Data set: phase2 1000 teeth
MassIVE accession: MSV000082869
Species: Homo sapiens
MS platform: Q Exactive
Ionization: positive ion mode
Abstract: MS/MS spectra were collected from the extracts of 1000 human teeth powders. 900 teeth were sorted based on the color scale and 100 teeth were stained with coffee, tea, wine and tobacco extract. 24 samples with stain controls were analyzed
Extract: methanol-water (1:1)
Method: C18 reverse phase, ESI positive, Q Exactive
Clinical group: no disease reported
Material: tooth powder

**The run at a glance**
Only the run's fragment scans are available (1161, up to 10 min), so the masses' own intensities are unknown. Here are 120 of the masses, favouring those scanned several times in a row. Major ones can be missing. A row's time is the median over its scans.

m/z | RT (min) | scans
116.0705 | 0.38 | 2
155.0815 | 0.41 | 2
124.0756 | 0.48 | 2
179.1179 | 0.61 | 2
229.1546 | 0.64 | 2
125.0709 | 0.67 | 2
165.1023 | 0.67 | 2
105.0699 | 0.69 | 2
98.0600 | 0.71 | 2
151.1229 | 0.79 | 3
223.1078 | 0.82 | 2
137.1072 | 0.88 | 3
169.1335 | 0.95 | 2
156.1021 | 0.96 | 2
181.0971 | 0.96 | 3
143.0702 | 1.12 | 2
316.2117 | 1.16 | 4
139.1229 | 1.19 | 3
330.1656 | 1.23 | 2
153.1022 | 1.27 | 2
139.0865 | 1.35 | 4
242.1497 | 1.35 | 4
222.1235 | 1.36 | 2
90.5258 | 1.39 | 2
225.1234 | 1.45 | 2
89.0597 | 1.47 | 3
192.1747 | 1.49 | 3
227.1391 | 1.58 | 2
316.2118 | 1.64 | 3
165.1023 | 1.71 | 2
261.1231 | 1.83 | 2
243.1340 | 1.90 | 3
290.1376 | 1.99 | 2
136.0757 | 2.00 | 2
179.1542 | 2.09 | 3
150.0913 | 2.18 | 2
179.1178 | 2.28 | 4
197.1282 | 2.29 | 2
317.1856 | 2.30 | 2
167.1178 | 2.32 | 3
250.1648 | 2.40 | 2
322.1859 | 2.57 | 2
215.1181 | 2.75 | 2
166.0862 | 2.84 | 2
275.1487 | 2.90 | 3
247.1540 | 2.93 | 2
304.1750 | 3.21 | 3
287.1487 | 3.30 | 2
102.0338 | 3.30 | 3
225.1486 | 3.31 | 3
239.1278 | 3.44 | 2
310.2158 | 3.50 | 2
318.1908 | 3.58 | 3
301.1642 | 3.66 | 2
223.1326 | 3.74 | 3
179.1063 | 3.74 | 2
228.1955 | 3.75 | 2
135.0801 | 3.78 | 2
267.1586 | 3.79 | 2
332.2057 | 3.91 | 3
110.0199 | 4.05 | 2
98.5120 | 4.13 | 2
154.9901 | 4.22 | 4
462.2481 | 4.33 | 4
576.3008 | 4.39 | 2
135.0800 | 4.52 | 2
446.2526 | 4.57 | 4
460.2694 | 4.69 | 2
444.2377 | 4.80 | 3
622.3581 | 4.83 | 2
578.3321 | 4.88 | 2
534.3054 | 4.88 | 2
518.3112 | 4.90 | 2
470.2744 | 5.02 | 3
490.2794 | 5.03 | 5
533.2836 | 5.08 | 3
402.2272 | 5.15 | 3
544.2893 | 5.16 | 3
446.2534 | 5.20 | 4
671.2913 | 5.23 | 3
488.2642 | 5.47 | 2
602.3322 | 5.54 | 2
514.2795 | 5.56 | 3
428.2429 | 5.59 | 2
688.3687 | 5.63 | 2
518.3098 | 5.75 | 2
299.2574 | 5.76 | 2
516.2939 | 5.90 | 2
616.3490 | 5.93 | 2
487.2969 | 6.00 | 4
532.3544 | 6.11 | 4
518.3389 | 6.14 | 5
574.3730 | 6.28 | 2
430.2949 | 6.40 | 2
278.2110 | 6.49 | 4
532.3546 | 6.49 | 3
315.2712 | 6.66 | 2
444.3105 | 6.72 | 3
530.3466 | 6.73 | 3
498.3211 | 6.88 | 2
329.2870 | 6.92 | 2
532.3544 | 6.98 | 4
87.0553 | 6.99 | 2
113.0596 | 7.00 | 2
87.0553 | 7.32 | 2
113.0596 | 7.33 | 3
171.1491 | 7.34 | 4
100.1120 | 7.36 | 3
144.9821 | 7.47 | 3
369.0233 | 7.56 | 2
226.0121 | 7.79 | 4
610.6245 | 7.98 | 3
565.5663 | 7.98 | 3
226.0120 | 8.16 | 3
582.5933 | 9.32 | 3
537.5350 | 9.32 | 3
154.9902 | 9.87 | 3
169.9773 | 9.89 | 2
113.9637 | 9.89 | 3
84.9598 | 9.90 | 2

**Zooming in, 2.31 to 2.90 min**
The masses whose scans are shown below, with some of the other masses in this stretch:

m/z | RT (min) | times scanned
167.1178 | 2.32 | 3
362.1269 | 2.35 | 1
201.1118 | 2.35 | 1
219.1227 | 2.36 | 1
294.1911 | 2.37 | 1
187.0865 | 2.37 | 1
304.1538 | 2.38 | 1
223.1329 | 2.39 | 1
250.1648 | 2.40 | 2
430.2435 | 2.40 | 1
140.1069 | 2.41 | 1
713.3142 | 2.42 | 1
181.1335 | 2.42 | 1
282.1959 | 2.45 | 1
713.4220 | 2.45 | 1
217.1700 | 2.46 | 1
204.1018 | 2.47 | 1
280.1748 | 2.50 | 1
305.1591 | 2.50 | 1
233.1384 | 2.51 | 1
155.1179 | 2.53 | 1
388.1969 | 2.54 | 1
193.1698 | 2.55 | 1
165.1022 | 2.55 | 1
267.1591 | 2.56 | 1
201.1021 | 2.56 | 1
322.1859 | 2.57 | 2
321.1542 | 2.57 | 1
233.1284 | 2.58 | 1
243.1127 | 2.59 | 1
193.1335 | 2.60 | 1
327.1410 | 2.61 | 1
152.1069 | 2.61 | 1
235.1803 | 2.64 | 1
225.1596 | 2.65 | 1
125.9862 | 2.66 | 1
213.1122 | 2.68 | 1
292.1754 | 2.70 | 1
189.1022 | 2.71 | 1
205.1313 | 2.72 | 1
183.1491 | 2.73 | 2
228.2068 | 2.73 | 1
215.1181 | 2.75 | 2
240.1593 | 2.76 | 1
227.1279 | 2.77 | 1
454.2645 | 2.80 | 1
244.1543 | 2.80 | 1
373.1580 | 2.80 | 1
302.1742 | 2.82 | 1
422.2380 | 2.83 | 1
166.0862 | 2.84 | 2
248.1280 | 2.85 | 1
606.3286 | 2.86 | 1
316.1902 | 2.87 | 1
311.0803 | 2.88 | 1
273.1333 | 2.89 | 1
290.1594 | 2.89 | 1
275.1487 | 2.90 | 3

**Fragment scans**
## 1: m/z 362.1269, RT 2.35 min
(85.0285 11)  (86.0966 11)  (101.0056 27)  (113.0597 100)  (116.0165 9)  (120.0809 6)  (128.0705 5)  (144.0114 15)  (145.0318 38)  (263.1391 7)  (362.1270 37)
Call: Fragments with one fitting formula: 120.0809 C8H10N+, 113.0597 C6H9O2+, 86.0966 C5H12N+, 85.0285 C4H5O2+.

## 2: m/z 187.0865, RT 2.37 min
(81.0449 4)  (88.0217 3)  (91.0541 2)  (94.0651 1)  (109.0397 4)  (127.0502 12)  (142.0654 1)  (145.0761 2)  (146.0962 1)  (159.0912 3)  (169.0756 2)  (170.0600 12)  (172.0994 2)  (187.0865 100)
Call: C11H11N2O+; most likely C11H10N2O as [M+H]+. No structure assigned. Estimated probability 0.84.
Peak formulas, by exact mass: 187.0865 precursor | 170.0600 C11H8NO+ loss of NH3 | 169.0756 C11H9N2+ loss of H2O | 159.0912 C10H11N2+ loss of CO | 145.0761 C9H9N2+ loss of C2H2O | 142.0654 C10H8N+ loss of CH3NO | 109.0397 C5H5N2O+ loss of C6H6 | 94.0651 C6H8N+ loss of C5H3NO | 91.0541 C7H7+ loss of C4H4N2O | 81.0449 C4H5N2+ loss of C7H6O

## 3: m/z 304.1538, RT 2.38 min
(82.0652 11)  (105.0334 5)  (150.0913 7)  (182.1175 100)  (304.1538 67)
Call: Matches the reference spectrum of Cocaine. Formula C17H21NO4, ion [M+H]+, structure COC(=O)C1C(OC(=O)c2ccccc2)CC2CCC1N2C. (Benzenoids > Benzene and substituted derivatives).
Peak formulas, by exact mass: 304.1538 precursor | 182.1175 C10H16NO2+ (piece *C1CC2CCC(C1C(=O)OC)N2C) | 150.0913 C9H12NO+ loss of C8H10O3 | 105.0334 C7H5O+ benzoyl | 82.0652 C5H8N+

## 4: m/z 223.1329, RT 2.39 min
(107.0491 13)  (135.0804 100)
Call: C13H19O3+; most likely C13H18O3 as [M+H]+. No structure assigned. A better scan would help confirm this. Estimated probability 0.78.
Peak formulas, by exact mass: 135.0804 C9H11O+ loss of C4H8O2 | 107.0491 C7H7O+ loss of C6H12O2

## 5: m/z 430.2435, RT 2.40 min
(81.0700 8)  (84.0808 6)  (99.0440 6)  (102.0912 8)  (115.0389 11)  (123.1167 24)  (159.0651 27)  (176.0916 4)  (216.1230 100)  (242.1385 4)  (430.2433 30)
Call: [M+H]+ of C21H35NO8, probably COC(=O)CCC(=O)OCCN1C(C)(C)CC(OC(=O)CCC(=O)OC)CC1(C)C. Estimated probability 0.78. Likely class: Carboxylic acids and derivatives.
Candidates for C21H35NO8 [M+H]+, with the chance of each: 0.78 COC(=O)CCC(=O)OCCN1C(C)(C)CC(OC(=O)CCC(=O)OC)CC1(C)C | 0.22 none of these
Peak formulas, by exact mass: 430.2433 precursor | 242.1385 C12H20NO4+ loss of C9H16O4 | 216.1230 C10H18NO4+ | 176.0916 C7H14NO4+ | 159.0651 C7H11O4+ (piece *CCOC(=O)CCC(=O)OC) | 123.1167 C9H15+ | 115.0389 C5H7O3+ (piece *C(=O)CCC(=O)OC) | 102.0912 C5H12NO+ | 99.0440 C5H7O2+ | 84.0808 C5H10N+ tetrahydropyridinium (piperidine type) | 81.0700 C6H9+

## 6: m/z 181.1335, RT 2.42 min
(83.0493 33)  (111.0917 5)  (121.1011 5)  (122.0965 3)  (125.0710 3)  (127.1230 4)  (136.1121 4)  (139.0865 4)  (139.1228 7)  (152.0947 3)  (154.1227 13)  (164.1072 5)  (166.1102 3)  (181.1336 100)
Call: C10H17N2O+; most likely C10H16N2O as [M+H]+. No structure assigned. A better scan would help confirm this. Estimated probability 0.78.
Peak formulas, by exact mass: 181.1336 precursor | 164.1072 C10H14NO+ loss of NH3 | 154.1227 C9H16NO+ loss of HCN | 139.1228 C8H15N2+ loss of C2H2O | 139.0865 C7H11N2O+ loss of C3H6 | 136.1121 C9H14N+ loss of CH3NO | 127.1230 C7H15N2+ loss of C3H2O | 125.0710 C6H9N2O+ loss of C4H8 | 122.0965 C8H12N+ loss of C2H5NO | 121.1011 C9H13+ loss of CH4N2O | 111.0917 C6H11N2+ loss of C4H6O | 83.0493 C5H7O+ loss of C5H10N2

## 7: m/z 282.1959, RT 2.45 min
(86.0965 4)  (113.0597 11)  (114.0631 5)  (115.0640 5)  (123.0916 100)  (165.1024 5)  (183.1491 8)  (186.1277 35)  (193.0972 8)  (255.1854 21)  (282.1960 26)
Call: Composition C18H24N3+; not identified further. A better scan would help confirm this. Estimated probability 0.93.
Peak formulas, by exact mass: 282.1960 precursor | 255.1854 C17H23N2+ loss of HCN | 186.1277 C13H16N+ loss of C5H8N2 | 123.0916 C7H11N2+ loss of C11H13N | 86.0965 C5H12N+ loss of C13H12N2

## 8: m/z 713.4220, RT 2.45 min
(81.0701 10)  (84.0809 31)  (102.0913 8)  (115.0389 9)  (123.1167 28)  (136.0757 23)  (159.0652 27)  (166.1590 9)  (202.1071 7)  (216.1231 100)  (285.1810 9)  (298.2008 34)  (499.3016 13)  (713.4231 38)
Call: Best ion formula, uncertain: C36H61N2O12+. Estimated probability 0.67.
Peak formulas, by exact mass: 713.4231 precursor | 499.3016 C25H43N2O8+ | 298.2008 C16H28NO4+ | 285.1810 C14H25N2O4+ | 216.1231 C10H18NO4+ | 202.1071 C9H16NO4+ | 166.1590 C11H20N+ | 159.0652 C7H11O4+ | 136.0757 C8H10NO+ | 123.1167 C9H15+ | 115.0389 C5H7O3+ | 102.0913 C5H12NO+ | 84.0809 C5H10N+ | 81.0701 C6H9+

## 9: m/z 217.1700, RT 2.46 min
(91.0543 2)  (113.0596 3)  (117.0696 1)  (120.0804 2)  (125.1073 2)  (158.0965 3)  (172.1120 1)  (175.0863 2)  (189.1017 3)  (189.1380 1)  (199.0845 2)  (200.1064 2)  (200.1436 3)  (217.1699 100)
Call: C14H21N2+; most likely C14H20N2 as [M+H]+. No structure assigned. Estimated probability 0.73.
Peak formulas, by exact mass: 217.1699 precursor | 200.1436 C14H18N+ loss of NH3 | 189.1380 C12H17N2+ loss of C2H4 | 172.1120 C12H14N+ loss of C2H7N | 158.0965 C11H12N+ loss of C3H9N | 125.1073 C7H13N2+ loss of C7H8 | 120.0804 C8H10N+ loss of C6H11N | 117.0696 C9H9+ loss of C5H12N2 | 91.0543 C7H7+ loss of C7H14N2

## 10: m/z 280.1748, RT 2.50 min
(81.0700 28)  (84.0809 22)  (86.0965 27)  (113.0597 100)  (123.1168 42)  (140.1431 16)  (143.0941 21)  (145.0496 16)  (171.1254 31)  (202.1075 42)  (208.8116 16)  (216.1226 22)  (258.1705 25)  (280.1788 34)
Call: Best ion formula, uncertain: C12H26NO6+. A better scan would help confirm this. Estimated probability 0.65.
Peak formulas, by exact mass: 216.1226 C10H18NO4+ | 202.1075 C9H16NO4+ | 145.0496 C6H9O4+ | 123.1168 C9H15+ | 113.0597 C6H9O2+ | 81.0700 C6H9+

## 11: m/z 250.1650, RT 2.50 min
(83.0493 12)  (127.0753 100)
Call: C11H24NO5+; most likely C11H20O5 as [M+NH4]+. No structure assigned. Estimated probability 0.80.
Candidates for C11H20O5 [M+NH4]+, with the chance of each: 0.18 2-[2-(2-hydroxyethoxy)ethoxy]ethyl 3-methylbut-2-enoate, CC(C)=CC(=O)OCCOCCOCCO | 0.11 2-[2-(2-hydroxyethoxy)ethoxy]ethyl 2-methylbut-2-enoate, CC=C(C)C(=O)OCCOCCOCCO | 0.71 none of these
Peak formulas, by exact mass: 127.0753 C7H11O2+ | 83.0493 C5H7O+

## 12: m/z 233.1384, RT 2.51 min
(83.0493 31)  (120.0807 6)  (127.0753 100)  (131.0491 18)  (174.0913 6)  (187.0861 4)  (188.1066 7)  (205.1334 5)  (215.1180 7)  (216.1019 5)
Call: C11H21O5+; most likely C11H20O5 as [M+H]+. No structure assigned. Estimated probability 0.97.
Candidates for C11H20O5 [M+H]+, with the chance of each: 0.28 2-[2-(2-hydroxyethoxy)ethoxy]ethyl 3-methylbut-2-enoate, CC(C)=CC(=O)OCCOCCOCCO | 0.18 2-[2-(2-hydroxyethoxy)ethoxy]ethyl 2-methylbut-2-enoate, CC=C(C)C(=O)OCCOCCOCCO | 0.54 none of these
Peak formulas, by exact mass: 131.0491 C9H7O+ | 127.0753 C7H11O2+ loss of C4H10O3 | 83.0493 C5H7O+ loss of C6H14O4

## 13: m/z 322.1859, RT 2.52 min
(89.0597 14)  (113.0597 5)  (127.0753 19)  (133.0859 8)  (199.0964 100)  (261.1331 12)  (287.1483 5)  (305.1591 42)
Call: C14H28NO7+; most likely C14H24O7 as [M+NH4]+. No structure assigned. Some main peaks are unassigned, so the spectrum may be mixed.

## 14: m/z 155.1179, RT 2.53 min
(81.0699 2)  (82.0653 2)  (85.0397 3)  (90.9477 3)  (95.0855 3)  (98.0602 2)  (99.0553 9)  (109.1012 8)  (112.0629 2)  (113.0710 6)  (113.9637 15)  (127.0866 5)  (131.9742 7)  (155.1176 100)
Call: Composition C8H15N2O+; not identified further. Another ion of the same compound would help confirm this.

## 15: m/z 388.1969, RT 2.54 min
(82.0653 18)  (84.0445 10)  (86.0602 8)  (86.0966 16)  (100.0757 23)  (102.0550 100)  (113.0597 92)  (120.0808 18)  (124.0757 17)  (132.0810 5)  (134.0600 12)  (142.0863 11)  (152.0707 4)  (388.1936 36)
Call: Formula candidates: C18H30NO8+, score 0.83. Under C18H30NO8+: fragments: 152.0707 C8H10NO2+, 113.0597 C6H9O2+.

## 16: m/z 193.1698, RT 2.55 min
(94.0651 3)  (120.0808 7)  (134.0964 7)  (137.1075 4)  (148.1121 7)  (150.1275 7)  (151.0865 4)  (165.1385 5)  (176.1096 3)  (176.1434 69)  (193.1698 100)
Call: C12H21N2+; most likely C12H20N2 as [M+H]+. No structure assigned. Estimated probability 0.87.
Peak formulas, by exact mass: 193.1698 precursor | 176.1434 C12H18N+ loss of NH3 | 165.1385 C10H17N2+ loss of C2H4 | 150.1275 C10H16N+ loss of C2H5N | 148.1121 C10H14N+ loss of C2H7N | 137.1075 C8H13N2+ loss of C4H8 | 134.0964 C9H12N+ loss of C3H9N | 120.0808 C8H10N+ loss of C4H11N | 94.0651 C6H8N+ loss of C6H13N

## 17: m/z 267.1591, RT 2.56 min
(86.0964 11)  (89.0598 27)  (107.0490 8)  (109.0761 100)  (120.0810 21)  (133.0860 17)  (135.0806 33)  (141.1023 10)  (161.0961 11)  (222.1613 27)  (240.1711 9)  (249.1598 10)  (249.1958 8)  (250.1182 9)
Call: Fragments with one fitting formula: 135.0806 C9H11O+, 133.0860 C6H13O3+, 120.0810 C8H10N+, 109.0761 C6H9N2+, 107.0490 C7H7O+, 89.0598 C4H9O2+, 86.0964 C5H12N+. Possible markers: 133.0860 (polyethylene glycol unit), 120.0810 (phenylalanine immonium), 89.0598 (polyethylene glycol unit).

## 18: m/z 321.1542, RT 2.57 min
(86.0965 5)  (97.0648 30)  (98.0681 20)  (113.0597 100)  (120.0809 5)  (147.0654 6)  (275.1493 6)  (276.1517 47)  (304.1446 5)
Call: Best ion formula, uncertain: C14H25O8+. Estimated probability 0.67.
Peak formulas, by exact mass: 275.1493 C13H23O6+ loss of CH2O2 | 147.0654 C6H11O4+ loss of C8H14O4 | 113.0597 C6H9O2+ | 97.0648 C6H9O+

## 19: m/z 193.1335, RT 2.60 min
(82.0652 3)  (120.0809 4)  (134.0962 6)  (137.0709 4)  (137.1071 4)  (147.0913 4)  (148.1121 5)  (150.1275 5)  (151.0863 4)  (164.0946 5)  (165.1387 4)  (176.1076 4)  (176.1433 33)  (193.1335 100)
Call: C11H17N2O+; most likely C11H16N2O as [M+H]+. No structure assigned. Estimated probability 0.81.
Peak formulas, by exact mass: 193.1335 precursor | 176.1076 C11H14NO+ loss of NH3 | 165.1387 C10H17N2+ loss of CO | 164.0946 C9H12N2O+• | 151.0863 C8H11N2O+ loss of C3H6 | 150.1275 C10H16N+ loss of HNCO | 148.1121 C10H14N+ loss of CH3NO | 147.0913 C9H11N2+ loss of C2H6O | 137.1071 C8H13N2+ loss of C3H4O | 137.0709 C7H9N2O+ loss of C4H8 | 134.0962 C9H12N+ loss of C2H5NO | 120.0809 C8H10N+ loss of C3H7NO | 82.0652 C5H8N+ loss of C6H9NO

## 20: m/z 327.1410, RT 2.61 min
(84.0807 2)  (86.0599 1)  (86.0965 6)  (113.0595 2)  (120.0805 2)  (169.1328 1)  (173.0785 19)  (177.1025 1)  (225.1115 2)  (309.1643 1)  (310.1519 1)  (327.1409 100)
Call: Comes out with scan 13, and together they fit one molecule, C14H24O7, as [M+NH4]+ there and [M+Na]+ here. Without that clue: Fragments with one fitting formula: 120.0805 C8H10N+, 113.0595 C6H9O2+, 86.0965 C5H12N+, 86.0599 C4H8NO+, 84.0807 C5H10N+. Possible markers: 86.0965 (leucine or isoleucine immonium).

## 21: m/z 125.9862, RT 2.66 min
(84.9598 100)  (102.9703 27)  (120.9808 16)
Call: Probably not a sample metabolite as such: calcium adduct ion, CaC3H4NO2+. Estimated probability 0.65.

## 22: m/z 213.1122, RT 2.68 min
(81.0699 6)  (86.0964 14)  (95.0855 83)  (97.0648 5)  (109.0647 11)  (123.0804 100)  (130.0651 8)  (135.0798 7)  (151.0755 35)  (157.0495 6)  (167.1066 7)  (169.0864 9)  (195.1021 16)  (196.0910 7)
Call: Neutral losses: H2O to 195.1021. Fragments with one fitting formula: 169.0864 C9H13O3+, 130.0651 C9H8N+, 123.0804 C8H11O+, 109.0647 C7H9O+, 97.0648 C6H9O+, 95.0855 C7H11+, 81.0699 C6H9+.

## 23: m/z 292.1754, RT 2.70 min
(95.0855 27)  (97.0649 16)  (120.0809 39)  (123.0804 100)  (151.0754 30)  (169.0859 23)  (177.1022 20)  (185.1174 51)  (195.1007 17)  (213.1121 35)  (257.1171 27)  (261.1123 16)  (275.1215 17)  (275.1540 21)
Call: Formula candidates: C13H26NO6+, score 0.30. Fragments with one fitting formula: 97.0649 C6H9O+, 95.0855 C7H11+.

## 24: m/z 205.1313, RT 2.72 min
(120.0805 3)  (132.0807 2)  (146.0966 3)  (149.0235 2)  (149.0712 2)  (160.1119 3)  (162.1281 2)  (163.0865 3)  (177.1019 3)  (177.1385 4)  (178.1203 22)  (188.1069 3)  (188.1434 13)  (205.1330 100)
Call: Neutral losses: HCN to 178.1203.

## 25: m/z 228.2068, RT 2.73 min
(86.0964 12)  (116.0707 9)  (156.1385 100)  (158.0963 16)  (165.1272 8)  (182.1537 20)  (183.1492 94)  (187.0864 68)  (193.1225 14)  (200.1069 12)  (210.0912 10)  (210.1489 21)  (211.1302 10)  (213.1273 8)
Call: C12H26N3O+; most likely C12H25N3O as [M+H]+. No structure assigned. A better scan would help confirm this. Estimated probability 0.77.
Peak formulas, by exact mass: 183.1492 C10H19N2O+ loss of C2H7N | 182.1537 C11H20NO+ loss of CH6N2 | 156.1385 C9H18NO+ loss of C3H8N2 | 86.0964 C5H12N+ loss of C7H14N2O

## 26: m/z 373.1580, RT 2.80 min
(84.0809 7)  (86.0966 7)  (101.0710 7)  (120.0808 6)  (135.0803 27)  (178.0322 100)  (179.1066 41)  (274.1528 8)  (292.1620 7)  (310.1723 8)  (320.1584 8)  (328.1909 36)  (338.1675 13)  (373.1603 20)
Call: [M+H]+ of C20H24N2O3S, probably Desacetyldiltiazem, COc1ccc(C2Sc3ccccc3N(CCN(C)C)C(=O)C2O)cc1. Estimated probability 0.83.
Candidates for C20H24N2O3S [M+H]+, with the chance of each: 0.83 Desacetyldiltiazem, COc1ccc(C2Sc3ccccc3N(CCN(C)C)C(=O)C2O)cc1 | 0.17 none of these
Peak formulas, by exact mass: 373.1603 precursor | 179.1066 C11H15O2+ loss of C9H10N2OS | 178.0322 C9H8NOS+ loss of C11H17NO2 | 135.0803 C9H11O+ | 120.0808 C8H10N+ | 101.0710 C4H9N2O+ | 86.0966 C5H12N+ | 84.0809 C5H10N+

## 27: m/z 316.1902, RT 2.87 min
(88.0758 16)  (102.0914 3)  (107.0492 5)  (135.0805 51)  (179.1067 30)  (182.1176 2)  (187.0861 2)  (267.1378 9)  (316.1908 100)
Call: C19H26NO3+; most likely C19H25NO3 as [M+H]+. No structure assigned. Estimated probability 0.95. Likely class: Benzene and substituted derivatives.
Candidates for C19H25NO3 [M+H]+, with the chance of each: 0.21 CNCC(O)COc1ccc(C(C)(C)c2ccc(O)cc2)cc1 (in silico) | 0.79 none of these
Peak formulas, by exact mass: 316.1908 precursor | 267.1378 C18H19O2+ | 182.1176 C10H16NO2+ loss of C9H10O | 179.1067 C11H15O2+ loss of C8H11NO | 135.0805 C9H11O+ loss of C10H15NO2 | 107.0492 C7H7O+ | 102.0914 C5H12NO+ | 88.0758 C4H10NO+

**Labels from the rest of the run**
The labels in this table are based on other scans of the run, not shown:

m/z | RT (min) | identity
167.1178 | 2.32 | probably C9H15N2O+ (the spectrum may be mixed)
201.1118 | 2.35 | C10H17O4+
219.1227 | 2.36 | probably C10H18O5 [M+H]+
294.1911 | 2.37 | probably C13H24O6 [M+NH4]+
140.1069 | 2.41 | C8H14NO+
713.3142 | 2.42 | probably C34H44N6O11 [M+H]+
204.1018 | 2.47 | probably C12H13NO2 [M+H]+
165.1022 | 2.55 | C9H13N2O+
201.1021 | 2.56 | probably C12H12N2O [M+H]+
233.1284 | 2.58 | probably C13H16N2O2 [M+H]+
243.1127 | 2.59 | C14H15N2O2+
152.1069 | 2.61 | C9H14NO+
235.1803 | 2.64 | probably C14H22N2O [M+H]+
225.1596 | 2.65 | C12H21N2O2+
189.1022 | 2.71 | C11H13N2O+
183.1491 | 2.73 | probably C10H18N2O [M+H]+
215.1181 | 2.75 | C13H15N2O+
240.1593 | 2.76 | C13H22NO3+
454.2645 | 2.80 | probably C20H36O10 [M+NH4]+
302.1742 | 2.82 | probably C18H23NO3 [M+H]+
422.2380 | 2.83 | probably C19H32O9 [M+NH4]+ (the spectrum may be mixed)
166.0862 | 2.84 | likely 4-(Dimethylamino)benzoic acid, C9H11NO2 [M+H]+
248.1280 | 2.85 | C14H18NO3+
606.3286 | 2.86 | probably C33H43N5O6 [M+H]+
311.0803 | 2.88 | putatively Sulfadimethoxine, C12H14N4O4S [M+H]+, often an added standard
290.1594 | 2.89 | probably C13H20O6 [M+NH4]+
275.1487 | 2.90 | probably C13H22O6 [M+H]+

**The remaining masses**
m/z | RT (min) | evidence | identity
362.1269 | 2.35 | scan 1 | no label
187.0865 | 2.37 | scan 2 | probably C11H10N2O [M+H]+
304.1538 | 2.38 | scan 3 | putatively Cocaine, C17H21NO4 [M+H]+
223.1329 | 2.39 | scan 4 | probably C13H18O3 [M+H]+
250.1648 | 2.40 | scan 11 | probably C11H20O5 [M+NH4]+
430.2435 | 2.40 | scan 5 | likely COC(=O)CCC(=O)OCCN1C(C)(C)CC(OC(=O)CCC(=O)OC)CC1(C)C, C21H35NO8 [M+H]+, usually a lab contaminant
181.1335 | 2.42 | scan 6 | probably C10H16N2O [M+H]+
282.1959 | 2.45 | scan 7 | probably C18H24N3+
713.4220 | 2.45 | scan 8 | tentatively C36H61N2O12+
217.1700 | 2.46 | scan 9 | probably C14H20N2 [M+H]+
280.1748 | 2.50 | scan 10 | tentatively C12H26NO6+
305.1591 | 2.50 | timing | probably [M+H]+ of the molecule that gives 322.1859 (C14H24O7)
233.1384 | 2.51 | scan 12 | probably C11H20O5 [M+H]+
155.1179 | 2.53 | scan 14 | probably C8H15N2O+
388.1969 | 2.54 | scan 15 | no label
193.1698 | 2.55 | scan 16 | probably C12H20N2 [M+H]+
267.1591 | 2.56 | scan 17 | no label
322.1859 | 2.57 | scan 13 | probably C14H24O7 [M+NH4]+ (the spectrum may be mixed)
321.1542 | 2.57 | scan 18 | tentatively C14H25O8+
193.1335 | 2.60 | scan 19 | probably C11H16N2O [M+H]+
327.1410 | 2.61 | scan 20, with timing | probably [M+Na]+ of the molecule that gives 322.1859 (C14H24O7)
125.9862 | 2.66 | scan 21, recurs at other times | probably a calcium adduct ion (perhaps background, or a peak's tail)
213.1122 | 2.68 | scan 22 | no label
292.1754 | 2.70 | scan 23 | no label
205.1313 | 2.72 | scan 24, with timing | probably [M+Na]+ of the molecule that gives 183.1491 (C10H18N2O)
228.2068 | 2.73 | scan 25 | probably C12H25N3O [M+H]+
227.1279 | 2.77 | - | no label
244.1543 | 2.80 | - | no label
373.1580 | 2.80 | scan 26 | likely Desacetyldiltiazem, C20H24N2O3S [M+H]+
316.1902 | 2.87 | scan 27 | probably C19H25NO3 [M+H]+
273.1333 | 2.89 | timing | probably [M+H]+ of the molecule that gives 290.1594 (C13H20O6)

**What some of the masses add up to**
- At 2.57 min, 3 masses probably come from one molecule, C14H24O7: 322.1859 [M+NH4]+, 305.1591 [M+H]+ and 327.1410 [M+Na]+.
- At 2.73 min, 2 masses probably come from one molecule, C10H18N2O: 183.1491 [M+H]+ and 205.1313 [M+Na]+.
- At 2.89 min, 2 masses probably come from one molecule, C13H20O6: 290.1594 [M+NH4]+ and 273.1333 [M+H]+.